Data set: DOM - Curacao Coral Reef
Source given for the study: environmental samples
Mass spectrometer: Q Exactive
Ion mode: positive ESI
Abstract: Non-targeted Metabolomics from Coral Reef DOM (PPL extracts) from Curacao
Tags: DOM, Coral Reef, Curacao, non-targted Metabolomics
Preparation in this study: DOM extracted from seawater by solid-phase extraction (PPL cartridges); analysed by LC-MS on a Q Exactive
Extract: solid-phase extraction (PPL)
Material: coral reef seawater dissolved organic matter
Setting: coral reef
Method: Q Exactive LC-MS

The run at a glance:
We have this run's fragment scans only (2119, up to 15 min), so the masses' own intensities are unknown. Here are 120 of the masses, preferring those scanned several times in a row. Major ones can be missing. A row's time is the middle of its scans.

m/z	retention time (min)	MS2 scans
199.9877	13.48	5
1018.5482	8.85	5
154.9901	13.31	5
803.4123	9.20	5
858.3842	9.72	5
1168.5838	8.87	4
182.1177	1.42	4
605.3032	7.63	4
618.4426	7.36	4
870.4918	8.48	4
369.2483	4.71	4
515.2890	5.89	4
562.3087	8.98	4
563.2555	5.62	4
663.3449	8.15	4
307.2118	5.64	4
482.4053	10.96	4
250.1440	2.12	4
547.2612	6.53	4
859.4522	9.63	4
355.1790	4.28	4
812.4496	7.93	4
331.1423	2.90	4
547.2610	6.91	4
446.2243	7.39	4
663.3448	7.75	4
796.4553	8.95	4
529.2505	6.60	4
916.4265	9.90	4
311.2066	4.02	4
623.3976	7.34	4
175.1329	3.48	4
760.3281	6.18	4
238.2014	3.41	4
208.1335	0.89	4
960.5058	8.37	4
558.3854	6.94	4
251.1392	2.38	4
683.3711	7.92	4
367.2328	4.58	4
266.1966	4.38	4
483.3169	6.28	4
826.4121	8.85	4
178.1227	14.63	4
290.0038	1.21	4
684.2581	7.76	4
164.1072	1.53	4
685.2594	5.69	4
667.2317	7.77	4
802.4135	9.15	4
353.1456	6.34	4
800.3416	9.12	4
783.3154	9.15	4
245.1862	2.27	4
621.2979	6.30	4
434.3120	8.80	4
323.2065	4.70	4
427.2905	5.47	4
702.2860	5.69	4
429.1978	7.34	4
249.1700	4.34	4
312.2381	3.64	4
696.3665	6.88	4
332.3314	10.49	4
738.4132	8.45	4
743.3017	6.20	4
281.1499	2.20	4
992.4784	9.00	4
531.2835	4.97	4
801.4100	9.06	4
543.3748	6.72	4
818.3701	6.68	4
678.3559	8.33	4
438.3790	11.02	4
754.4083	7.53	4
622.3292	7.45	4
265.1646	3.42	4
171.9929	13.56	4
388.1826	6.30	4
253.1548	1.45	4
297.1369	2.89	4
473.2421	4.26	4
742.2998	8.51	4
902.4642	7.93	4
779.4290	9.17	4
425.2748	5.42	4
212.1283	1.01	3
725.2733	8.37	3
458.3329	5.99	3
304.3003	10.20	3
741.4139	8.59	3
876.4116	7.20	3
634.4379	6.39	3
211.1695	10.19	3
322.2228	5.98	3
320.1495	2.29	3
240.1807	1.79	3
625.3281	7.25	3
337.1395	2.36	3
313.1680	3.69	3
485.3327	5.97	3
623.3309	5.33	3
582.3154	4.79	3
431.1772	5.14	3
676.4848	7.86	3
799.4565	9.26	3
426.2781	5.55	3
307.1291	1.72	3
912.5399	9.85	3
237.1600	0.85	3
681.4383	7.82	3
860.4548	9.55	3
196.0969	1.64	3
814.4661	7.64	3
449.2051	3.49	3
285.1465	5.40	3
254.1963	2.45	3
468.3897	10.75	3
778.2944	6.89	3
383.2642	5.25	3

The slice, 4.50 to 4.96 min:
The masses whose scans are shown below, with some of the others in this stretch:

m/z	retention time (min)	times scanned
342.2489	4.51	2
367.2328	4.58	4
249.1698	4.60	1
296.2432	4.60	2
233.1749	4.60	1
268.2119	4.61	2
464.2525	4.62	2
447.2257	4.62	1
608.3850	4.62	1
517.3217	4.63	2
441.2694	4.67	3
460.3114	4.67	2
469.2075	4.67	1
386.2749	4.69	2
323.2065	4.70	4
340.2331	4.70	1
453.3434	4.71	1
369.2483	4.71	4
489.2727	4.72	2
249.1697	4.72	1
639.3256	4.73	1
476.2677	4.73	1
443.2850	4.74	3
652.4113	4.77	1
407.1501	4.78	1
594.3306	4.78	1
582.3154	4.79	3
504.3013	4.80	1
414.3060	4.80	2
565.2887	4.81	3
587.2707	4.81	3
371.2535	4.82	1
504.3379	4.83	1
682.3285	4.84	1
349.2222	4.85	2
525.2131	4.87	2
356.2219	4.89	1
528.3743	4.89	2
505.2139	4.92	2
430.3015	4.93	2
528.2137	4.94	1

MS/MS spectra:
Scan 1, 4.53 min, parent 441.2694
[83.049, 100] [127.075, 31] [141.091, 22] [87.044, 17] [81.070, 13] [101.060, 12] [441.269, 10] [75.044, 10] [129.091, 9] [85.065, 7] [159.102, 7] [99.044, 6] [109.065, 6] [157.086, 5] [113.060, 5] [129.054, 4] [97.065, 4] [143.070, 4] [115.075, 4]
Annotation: C20H41O10+; most likely C20H40O10 as [M+H]+. No structure assigned.
Assigned peaks:
- 75.044 C3H7O2+
- 81.070 C6H9+
- 83.049 C5H7O+
- 85.065 C5H9O+
- 87.044 C4H7O2+
- 97.065 C6H9O+
- 99.044 C5H7O2+
- 101.060 C5H9O2+
- 109.065 C7H9O+
- 113.060 C6H9O2+
- 115.075 C6H11O2+
- 127.075 C7H11O2+
- 129.054 C6H9O3+
- 129.091 C7H13O2+
- 141.091 C8H13O2+
- 143.070 C7H11O3+
- 157.086 C8H13O3+
- 159.102 C8H15O3+
- 441.269 C20H41O10+ precursor

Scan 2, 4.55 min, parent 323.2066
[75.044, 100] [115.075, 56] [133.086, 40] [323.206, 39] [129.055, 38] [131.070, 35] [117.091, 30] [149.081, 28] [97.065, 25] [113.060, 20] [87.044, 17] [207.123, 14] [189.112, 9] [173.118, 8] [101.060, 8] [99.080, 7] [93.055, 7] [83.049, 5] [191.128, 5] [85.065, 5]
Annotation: Best ion formula, uncertain: C15H31O7+.
Assigned peaks:
- 75.044 C3H7O2+
- 83.049 C5H7O+
- 85.065 C5H9O+
- 87.044 C4H7O2+
- 93.055 C3H9O3+
- 97.065 C6H9O+
- 99.080 C6H11O+
- 101.060 C5H9O2+
- 113.060 C6H9O2+
- 115.075 C6H11O2+
- 117.091 C6H13O2+
- 129.055 C6H9O3+
- 131.070 C6H11O3+ loss of C9H20O4
- 133.086 C6H13O3+ loss of C9H18O4
- 149.081 C6H13O4+ loss of C9H18O3
- 173.118 C9H17O3+ loss of C6H14O4
- 189.112 C9H17O4+ loss of C6H14O3
- 191.128 C9H19O4+ loss of C6H12O3
- 207.123 C9H19O5+ loss of C6H12O2
- 323.206 C15H31O7+ precursor

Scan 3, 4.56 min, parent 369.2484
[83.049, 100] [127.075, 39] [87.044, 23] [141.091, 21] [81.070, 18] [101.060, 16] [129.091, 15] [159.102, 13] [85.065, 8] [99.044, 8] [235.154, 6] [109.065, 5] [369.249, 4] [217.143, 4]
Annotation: C17H37O8+; most likely C17H36O8 as [M+H]+. No structure assigned.
Assigned peaks:
- 81.070 C6H9+
- 83.049 C5H7O+
- 85.065 C5H9O+
- 87.044 C4H7O2+
- 99.044 C5H7O2+
- 101.060 C5H9O2+
- 109.065 C7H9O+
- 127.075 C7H11O2+
- 129.091 C7H13O2+
- 141.091 C8H13O2+
- 159.102 C8H15O3+
- 235.154 C11H23O5+ loss of C6H14O3
- 369.249 C17H37O8+ precursor

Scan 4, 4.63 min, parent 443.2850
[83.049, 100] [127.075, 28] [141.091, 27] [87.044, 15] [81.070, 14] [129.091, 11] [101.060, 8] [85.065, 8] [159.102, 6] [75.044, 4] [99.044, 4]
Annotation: Best ion formula, uncertain: C20H43O10+.
Assigned peaks:
- 75.044 C3H7O2+
- 81.070 C6H9+
- 83.049 C5H7O+
- 85.065 C5H9O+
- 87.044 C4H7O2+
- 99.044 C5H7O2+
- 101.060 C5H9O2+
- 127.075 C7H11O2+
- 129.091 C7H13O2+
- 141.091 C8H13O2+
- 159.102 C8H15O3+

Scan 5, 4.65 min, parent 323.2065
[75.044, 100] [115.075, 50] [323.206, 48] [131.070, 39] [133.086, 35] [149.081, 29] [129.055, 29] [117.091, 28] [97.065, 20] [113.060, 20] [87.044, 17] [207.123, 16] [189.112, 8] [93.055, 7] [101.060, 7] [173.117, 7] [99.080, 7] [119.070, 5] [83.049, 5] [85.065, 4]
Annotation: Best ion formula, uncertain: C15H31O7+.
Assigned peaks:
- 75.044 C3H7O2+
- 83.049 C5H7O+
- 85.065 C5H9O+
- 87.044 C4H7O2+
- 93.055 C3H9O3+
- 97.065 C6H9O+
- 99.080 C6H11O+
- 101.060 C5H9O2+
- 113.060 C6H9O2+
- 115.075 C6H11O2+
- 117.091 C6H13O2+
- 119.070 C5H11O3+
- 129.055 C6H9O3+
- 131.070 C6H11O3+ loss of C9H20O4
- 133.086 C6H13O3+ loss of C9H18O4
- 149.081 C6H13O4+ loss of C9H18O3
- 173.117 C9H17O3+ loss of C6H14O4
- 189.112 C9H17O4+ loss of C6H14O3
- 207.123 C9H19O5+ loss of C6H12O2
- 323.206 C15H31O7+ precursor

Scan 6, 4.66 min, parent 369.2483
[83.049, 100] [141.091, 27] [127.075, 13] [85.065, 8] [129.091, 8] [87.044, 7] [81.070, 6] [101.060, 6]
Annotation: C17H37O8+; most likely C17H36O8 as [M+H]+. No structure assigned.
Assigned peaks:
- 81.070 C6H9+
- 83.049 C5H7O+
- 85.065 C5H9O+
- 87.044 C4H7O2+
- 101.060 C5H9O2+
- 127.075 C7H11O2+
- 129.091 C7H13O2+
- 141.091 C8H13O2+

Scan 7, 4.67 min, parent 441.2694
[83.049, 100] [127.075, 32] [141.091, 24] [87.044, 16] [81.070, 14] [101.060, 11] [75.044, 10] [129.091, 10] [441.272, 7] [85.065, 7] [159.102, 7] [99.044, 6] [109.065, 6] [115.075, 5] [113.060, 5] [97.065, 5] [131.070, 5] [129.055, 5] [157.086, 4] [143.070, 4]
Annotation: C20H41O10+; most likely C20H40O10 as [M+H]+. No structure assigned.
Assigned peaks:
- 75.044 C3H7O2+
- 81.070 C6H9+
- 83.049 C5H7O+
- 85.065 C5H9O+
- 87.044 C4H7O2+
- 97.065 C6H9O+
- 99.044 C5H7O2+
- 101.060 C5H9O2+
- 109.065 C7H9O+
- 113.060 C6H9O2+
- 115.075 C6H11O2+
- 127.075 C7H11O2+
- 129.055 C6H9O3+
- 129.091 C7H13O2+
- 131.070 C6H11O3+
- 141.091 C8H13O2+
- 143.070 C7H11O3+
- 157.086 C8H13O3+
- 159.102 C8H15O3+
- 441.272 C20H41O10+ precursor

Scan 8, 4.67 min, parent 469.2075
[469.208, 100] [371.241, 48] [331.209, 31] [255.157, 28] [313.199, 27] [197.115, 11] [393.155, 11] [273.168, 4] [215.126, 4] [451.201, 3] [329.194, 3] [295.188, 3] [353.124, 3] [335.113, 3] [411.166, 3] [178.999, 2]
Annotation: C18H38NaO10S+; most likely C18H38O10S as [M+Na]+. No structure assigned. Another ion of the same compound would help confirm this.
Assigned peaks:
- 178.999 C3H8NaO5S+
- 197.115 C9H18NaO3+
- 215.126 C9H20NaO4+
- 255.157 C12H24NaO4+
- 273.168 C12H26NaO5+ loss of C6H12O5S
- 313.199 C15H30NaO5+ loss of C3H8O5S
- 329.194 C15H30NaO6+ loss of C3H8O4S
- 331.209 C15H32NaO6+ loss of C3H6O4S
- 335.113 C12H24NaO7S+ loss of C6H14O3
- 353.124 C12H26NaO8S+ loss of C6H12O2
- 371.241 C18H36NaO6+ loss of H2O4S
- 393.155 C15H30NaO8S+ loss of C3H8O2
- 411.166 C15H32NaO9S+ loss of C3H6O
- 469.208 C18H38NaO10S+ precursor

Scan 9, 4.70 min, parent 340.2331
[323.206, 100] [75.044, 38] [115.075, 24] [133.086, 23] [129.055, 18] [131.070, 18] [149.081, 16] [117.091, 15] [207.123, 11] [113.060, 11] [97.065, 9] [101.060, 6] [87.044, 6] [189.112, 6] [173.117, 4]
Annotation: C15H34NO7+; most likely C15H30O7 as [M+NH4]+. No structure assigned.
Assigned peaks:
- 75.044 C3H7O2+
- 87.044 C4H7O2+
- 97.065 C6H9O+
- 101.060 C5H9O2+
- 113.060 C6H9O2+
- 115.075 C6H11O2+
- 117.091 C6H13O2+
- 129.055 C6H9O3+
- 131.070 C6H11O3+
- 133.086 C6H13O3+
- 149.081 C6H13O4+ loss of C9H21NO3
- 173.117 C9H17O3+
- 207.123 C9H19O5+ loss of C6H15NO2
- 323.206 C15H31O7+ loss of NH3

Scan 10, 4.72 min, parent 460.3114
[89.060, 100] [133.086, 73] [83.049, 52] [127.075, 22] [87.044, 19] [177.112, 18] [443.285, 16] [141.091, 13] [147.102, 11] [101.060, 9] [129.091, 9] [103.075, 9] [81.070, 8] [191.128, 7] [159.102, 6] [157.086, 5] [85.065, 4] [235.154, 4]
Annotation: C20H46NO10+; most likely C20H42O10 as [M+NH4]+. No structure assigned.
Assigned peaks:
- 81.070 C6H9+
- 83.049 C5H7O+
- 85.065 C5H9O+
- 87.044 C4H7O2+
- 89.060 C4H9O2+
- 101.060 C5H9O2+
- 103.075 C5H11O2+
- 127.075 C7H11O2+
- 129.091 C7H13O2+
- 133.086 C6H13O3+
- 141.091 C8H13O2+
- 147.102 C7H15O3+
- 157.086 C8H13O3+
- 159.102 C8H15O3+
- 177.112 C8H17O4+
- 191.128 C9H19O4+
- 235.154 C11H23O5+
- 443.285 C20H43O10+ loss of NH3
Possible structures for C20H42O10 [M+NH4]+ (probability):
- CC(O)COCC(COCCOCCOCCO)(COCC(C)O)COCC(C)O (in silico), p=10%
- 1,2,3,4,5-pentakis(2-methoxyethoxy)pentane, COCCOCC(OCCOC)C(OCCOC)C(COCCOC)OCCOC, p=4%
- none of these, p=86%

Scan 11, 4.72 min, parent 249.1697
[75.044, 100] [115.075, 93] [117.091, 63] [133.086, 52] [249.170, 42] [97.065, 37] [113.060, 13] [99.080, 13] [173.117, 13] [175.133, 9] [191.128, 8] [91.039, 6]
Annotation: Composition C12H25O5+; not identified further.
Assigned peaks:
- 75.044 C3H7O2+ loss of C9H18O3
- 91.039 C3H7O3+ loss of C9H18O2
- 97.065 C6H9O+
- 99.080 C6H11O+ loss of C6H14O4
- 113.060 C6H9O2+
- 115.075 C6H11O2+ loss of C6H14O3
- 117.091 C6H13O2+ loss of C6H12O3
- 133.086 C6H13O3+ loss of C6H12O2
- 173.117 C9H17O3+ loss of C3H8O2
- 175.133 C9H19O3+ loss of C3H6O2
- 191.128 C9H19O4+ loss of C3H6O
- 249.170 C12H25O5+ precursor

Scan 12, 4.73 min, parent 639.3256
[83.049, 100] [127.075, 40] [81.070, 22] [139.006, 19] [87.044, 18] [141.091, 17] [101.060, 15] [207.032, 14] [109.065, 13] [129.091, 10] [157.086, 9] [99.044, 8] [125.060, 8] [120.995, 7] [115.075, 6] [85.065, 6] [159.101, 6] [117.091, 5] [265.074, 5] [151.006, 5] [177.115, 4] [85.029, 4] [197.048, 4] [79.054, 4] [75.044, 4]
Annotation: Low-mass fragments fit 159.101 C8H15O3+, 157.086 C8H13O3+, 141.091 C8H13O2+, 129.091 C7H13O2+, 127.075 C7H11O2+, 125.060 C7H9O2+, 117.091 C6H13O2+, 115.075 C6H11O2+, 109.065 C7H9O+, 101.060 C5H9O2+, 99.044 C5H7O2+, 87.044 C4H7O2+, 85.065 C5H9O+, 83.049 C5H7O+, 81.070 C6H9+. No confident formula. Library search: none.

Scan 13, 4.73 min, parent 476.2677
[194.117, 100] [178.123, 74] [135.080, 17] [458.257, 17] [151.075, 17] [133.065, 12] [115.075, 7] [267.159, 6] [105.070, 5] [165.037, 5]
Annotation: Ion C23H42NO7S+; neutral C23H41NO7S, RDBE 4; structure open.
Assigned peaks:
- 105.070 C8H9+
- 115.075 C6H11O2+
- 133.065 C9H9O+
- 135.080 C9H11O+
- 151.075 C9H11O2+
- 165.037 C9H9OS+
- 178.123 C11H16NO+
- 194.117 C11H16NO2+
- 267.159 C15H23O4+
- 458.257 C23H40NO6S+ loss of H2O

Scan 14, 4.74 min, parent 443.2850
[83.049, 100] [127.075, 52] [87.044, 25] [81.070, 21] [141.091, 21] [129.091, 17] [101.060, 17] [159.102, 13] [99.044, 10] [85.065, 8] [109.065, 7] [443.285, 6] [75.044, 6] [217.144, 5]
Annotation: Elutes with scan 10, and together they fit one molecule, C20H42O10, as [M+NH4]+ there and [M+H]+ here. The ion is then C20H43O10+.
Assigned peaks:
- 75.044 C3H7O2+
- 81.070 C6H9+
- 83.049 C5H7O+
- 85.065 C5H9O+
- 87.044 C4H7O2+
- 99.044 C5H7O2+
- 101.060 C5H9O2+
- 109.065 C7H9O+
- 127.075 C7H11O2+
- 129.091 C7H13O2+
- 141.091 C8H13O2+
- 159.102 C8H15O3+
- 217.144 C11H21O4+
- 443.285 C20H43O10+ precursor

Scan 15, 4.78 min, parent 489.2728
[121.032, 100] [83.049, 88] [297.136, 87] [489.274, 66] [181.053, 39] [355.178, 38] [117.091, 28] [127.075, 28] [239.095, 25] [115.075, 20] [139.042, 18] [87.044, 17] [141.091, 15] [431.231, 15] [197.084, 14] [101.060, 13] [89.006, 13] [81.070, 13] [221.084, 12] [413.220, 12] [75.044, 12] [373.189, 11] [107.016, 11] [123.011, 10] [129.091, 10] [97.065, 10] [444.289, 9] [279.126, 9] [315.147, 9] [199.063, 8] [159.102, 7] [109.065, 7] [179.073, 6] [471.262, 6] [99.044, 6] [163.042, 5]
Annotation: Low-mass fragments fit 159.102 C8H15O3+, 141.091 C8H13O2+, 129.091 C7H13O2+, 127.075 C7H11O2+, 117.091 C6H13O2+, 115.075 C6H11O2+, 109.065 C7H9O+, 101.060 C5H9O2+, 99.044 C5H7O2+, 97.065 C6H9O+, 87.044 C4H7O2+, 83.049 C5H7O+, 81.070 C6H9+, 75.044 C3H7O2+. Ranked ion formulas (unconfirmed): C21H45O10S+ 0.12. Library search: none.

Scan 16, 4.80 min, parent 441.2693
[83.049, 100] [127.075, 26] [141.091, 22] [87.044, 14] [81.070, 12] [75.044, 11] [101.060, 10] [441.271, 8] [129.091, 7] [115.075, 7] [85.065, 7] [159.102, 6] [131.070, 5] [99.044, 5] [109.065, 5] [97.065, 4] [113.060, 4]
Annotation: C20H41O10+; most likely C20H40O10 as [M+H]+. No structure assigned.
Assigned peaks:
- 75.044 C3H7O2+
- 81.070 C6H9+
- 83.049 C5H7O+
- 85.065 C5H9O+
- 87.044 C4H7O2+
- 97.065 C6H9O+
- 99.044 C5H7O2+
- 101.060 C5H9O2+
- 109.065 C7H9O+
- 113.060 C6H9O2+
- 115.075 C6H11O2+
- 127.075 C7H11O2+
- 129.091 C7H13O2+
- 131.070 C6H11O3+
- 141.091 C8H13O2+
- 159.102 C8H15O3+
- 441.271 C20H41O10+ precursor

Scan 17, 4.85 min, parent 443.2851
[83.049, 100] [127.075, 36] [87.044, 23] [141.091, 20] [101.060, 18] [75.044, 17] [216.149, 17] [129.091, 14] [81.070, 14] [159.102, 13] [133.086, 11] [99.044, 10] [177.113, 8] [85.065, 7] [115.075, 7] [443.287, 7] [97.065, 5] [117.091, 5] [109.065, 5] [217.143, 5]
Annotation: Appears at about the same time as scan 10, and the two masses fit one molecule, C20H42O10, as [M+NH4]+ there and [M+H]+ here. So this ion is probably C20H43O10+.
Assigned peaks:
- 75.044 C3H7O2+
- 81.070 C6H9+
- 83.049 C5H7O+
- 85.065 C5H9O+
- 87.044 C4H7O2+
- 97.065 C6H9O+
- 99.044 C5H7O2+
- 101.060 C5H9O2+
- 109.065 C7H9O+
- 115.075 C6H11O2+
- 117.091 C6H13O2+
- 127.075 C7H11O2+
- 129.091 C7H13O2+
- 133.086 C6H13O3+
- 141.091 C8H13O2+
- 159.102 C8H15O3+
- 177.113 C8H17O4+
- 217.143 C11H21O4+
- 443.287 C20H43O10+ precursor

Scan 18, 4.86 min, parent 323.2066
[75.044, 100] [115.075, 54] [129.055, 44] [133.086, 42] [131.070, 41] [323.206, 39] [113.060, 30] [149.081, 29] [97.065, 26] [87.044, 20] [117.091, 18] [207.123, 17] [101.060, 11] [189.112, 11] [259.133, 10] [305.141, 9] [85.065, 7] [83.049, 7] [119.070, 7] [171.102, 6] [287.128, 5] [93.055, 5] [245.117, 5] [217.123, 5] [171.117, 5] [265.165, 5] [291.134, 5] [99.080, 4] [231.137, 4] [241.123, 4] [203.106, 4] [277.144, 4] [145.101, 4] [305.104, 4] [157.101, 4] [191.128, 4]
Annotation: Appears at about the same time as scan 9, and together they fit one molecule, C15H30O7, as [M+NH4]+ there and [M+H]+ here. So this ion is probably C15H31O7+.
Assigned peaks:
- 75.044 C3H7O2+
- 83.049 C5H7O+
- 85.065 C5H9O+
- 87.044 C4H7O2+
- 93.055 C3H9O3+
- 97.065 C6H9O+
- 99.080 C6H11O+
- 101.060 C5H9O2+
- 113.060 C6H9O2+
- 115.075 C6H11O2+
- 117.091 C6H13O2+
- 119.070 C5H11O3+
- 129.055 C6H9O3+
- 131.070 C6H11O3+ loss of C9H20O4
- 133.086 C6H13O3+ loss of C9H18O4
- 145.101 C11H13+
- 149.081 C6H13O4+ loss of C9H18O3
- 157.101 C12H13+
- 171.102 C9H15O3+
- 171.117 C13H15+
- 189.112 C9H17O4+ loss of C6H14O3
- 191.128 C9H19O4+ loss of C6H12O3
- 207.123 C9H19O5+ loss of C6H12O2
- 265.165 C12H25O6+ loss of C3H6O
- 323.206 C15H31O7+ precursor

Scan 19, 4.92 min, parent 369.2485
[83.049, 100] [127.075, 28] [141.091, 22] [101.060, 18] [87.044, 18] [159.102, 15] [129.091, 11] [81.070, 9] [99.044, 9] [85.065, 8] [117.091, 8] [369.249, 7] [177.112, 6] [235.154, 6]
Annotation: C17H37O8+; most likely C17H36O8 as [M+H]+. No structure assigned.
Assigned peaks:
- 81.070 C6H9+
- 83.049 C5H7O+
- 85.065 C5H9O+
- 87.044 C4H7O2+
- 99.044 C5H7O2+
- 101.060 C5H9O2+
- 117.091 C6H13O2+
- 127.075 C7H11O2+
- 129.091 C7H13O2+
- 141.091 C8H13O2+
- 159.102 C8H15O3+
- 177.112 C8H17O4+ loss of C9H20O4
- 235.154 C11H23O5+ loss of C6H14O3
- 369.249 C17H37O8+ precursor

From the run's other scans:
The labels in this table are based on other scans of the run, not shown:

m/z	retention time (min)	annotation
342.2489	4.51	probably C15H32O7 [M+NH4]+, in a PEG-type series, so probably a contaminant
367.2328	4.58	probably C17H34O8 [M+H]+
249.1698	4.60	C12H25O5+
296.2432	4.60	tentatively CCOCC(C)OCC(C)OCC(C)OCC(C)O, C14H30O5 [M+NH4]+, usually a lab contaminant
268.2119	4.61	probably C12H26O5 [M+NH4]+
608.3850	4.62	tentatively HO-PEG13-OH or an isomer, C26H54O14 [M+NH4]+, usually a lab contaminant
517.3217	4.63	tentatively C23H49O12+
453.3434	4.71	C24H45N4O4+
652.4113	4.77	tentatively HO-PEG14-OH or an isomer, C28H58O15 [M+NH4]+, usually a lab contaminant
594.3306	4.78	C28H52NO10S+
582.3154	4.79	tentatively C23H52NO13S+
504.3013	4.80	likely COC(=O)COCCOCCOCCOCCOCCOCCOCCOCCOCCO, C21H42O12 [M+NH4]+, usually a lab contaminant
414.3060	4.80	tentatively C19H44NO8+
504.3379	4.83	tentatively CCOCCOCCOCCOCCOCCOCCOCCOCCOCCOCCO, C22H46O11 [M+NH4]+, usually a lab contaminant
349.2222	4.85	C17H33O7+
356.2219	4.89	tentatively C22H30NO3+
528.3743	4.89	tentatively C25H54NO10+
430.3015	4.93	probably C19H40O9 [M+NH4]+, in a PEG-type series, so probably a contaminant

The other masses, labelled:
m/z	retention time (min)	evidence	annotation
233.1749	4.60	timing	probably [M+H-H2O]+ of the molecule that gives 268.2119 (C12H26O5)
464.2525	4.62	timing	probably [M+NH4]+ of the molecule that gives 469.2075 (C18H38O10S)
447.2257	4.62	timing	probably [M+H]+ of the molecule that gives 469.2075 (C18H38O10S)
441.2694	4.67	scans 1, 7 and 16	probably C20H40O10 [M+H]+
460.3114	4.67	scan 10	probably C20H42O10 [M+NH4]+, in a PEG-type series, so probably a contaminant
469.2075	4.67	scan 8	probably C18H38O10S [M+Na]+
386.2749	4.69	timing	probably [M+NH4]+ of the molecule that gives 369.2483 (C17H36O8)
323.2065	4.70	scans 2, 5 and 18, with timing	probably [M+H]+ of the molecule that gives 340.2331 (C15H30O7)
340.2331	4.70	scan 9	probably C15H30O7 [M+NH4]+
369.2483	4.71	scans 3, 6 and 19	probably C17H36O8 [M+H]+
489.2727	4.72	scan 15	unassigned
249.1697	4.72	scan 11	C12H25O5+
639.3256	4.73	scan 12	unassigned
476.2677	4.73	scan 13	C23H42NO7S+
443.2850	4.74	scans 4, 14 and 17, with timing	probably [M+H]+ of the molecule that gives 460.3114 (C20H42O10), in a PEG-type series, so probably a contaminant
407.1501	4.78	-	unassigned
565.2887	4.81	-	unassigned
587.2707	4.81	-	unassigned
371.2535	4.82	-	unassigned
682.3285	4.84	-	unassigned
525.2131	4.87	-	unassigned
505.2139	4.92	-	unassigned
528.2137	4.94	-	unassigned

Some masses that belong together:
- At 4.61 min, 2 masses probably come from one molecule, C12H26O5: 268.2119 [M+NH4]+ and 233.1749 [M+H-H2O]+.
- At 4.67 min, 2 masses probably come from one molecule, C20H42O10, in a PEG-type series, so probably a contaminant: 460.3114 [M+NH4]+ and 443.2850 [M+H]+.
- At 4.67 min, 3 masses probably come from one molecule, C18H38O10S: 469.2075 [M+Na]+, 447.2257 [M+H]+ and 464.2525 [M+NH4]+.
- At 4.70 min, 2 masses probably come from one molecule, C15H30O7: 340.2331 [M+NH4]+ and 323.2065 [M+H]+.
- At 4.71 min, 2 masses probably come from one molecule, C17H36O8: 369.2483 [M+H]+ and 386.2749 [M+NH4]+.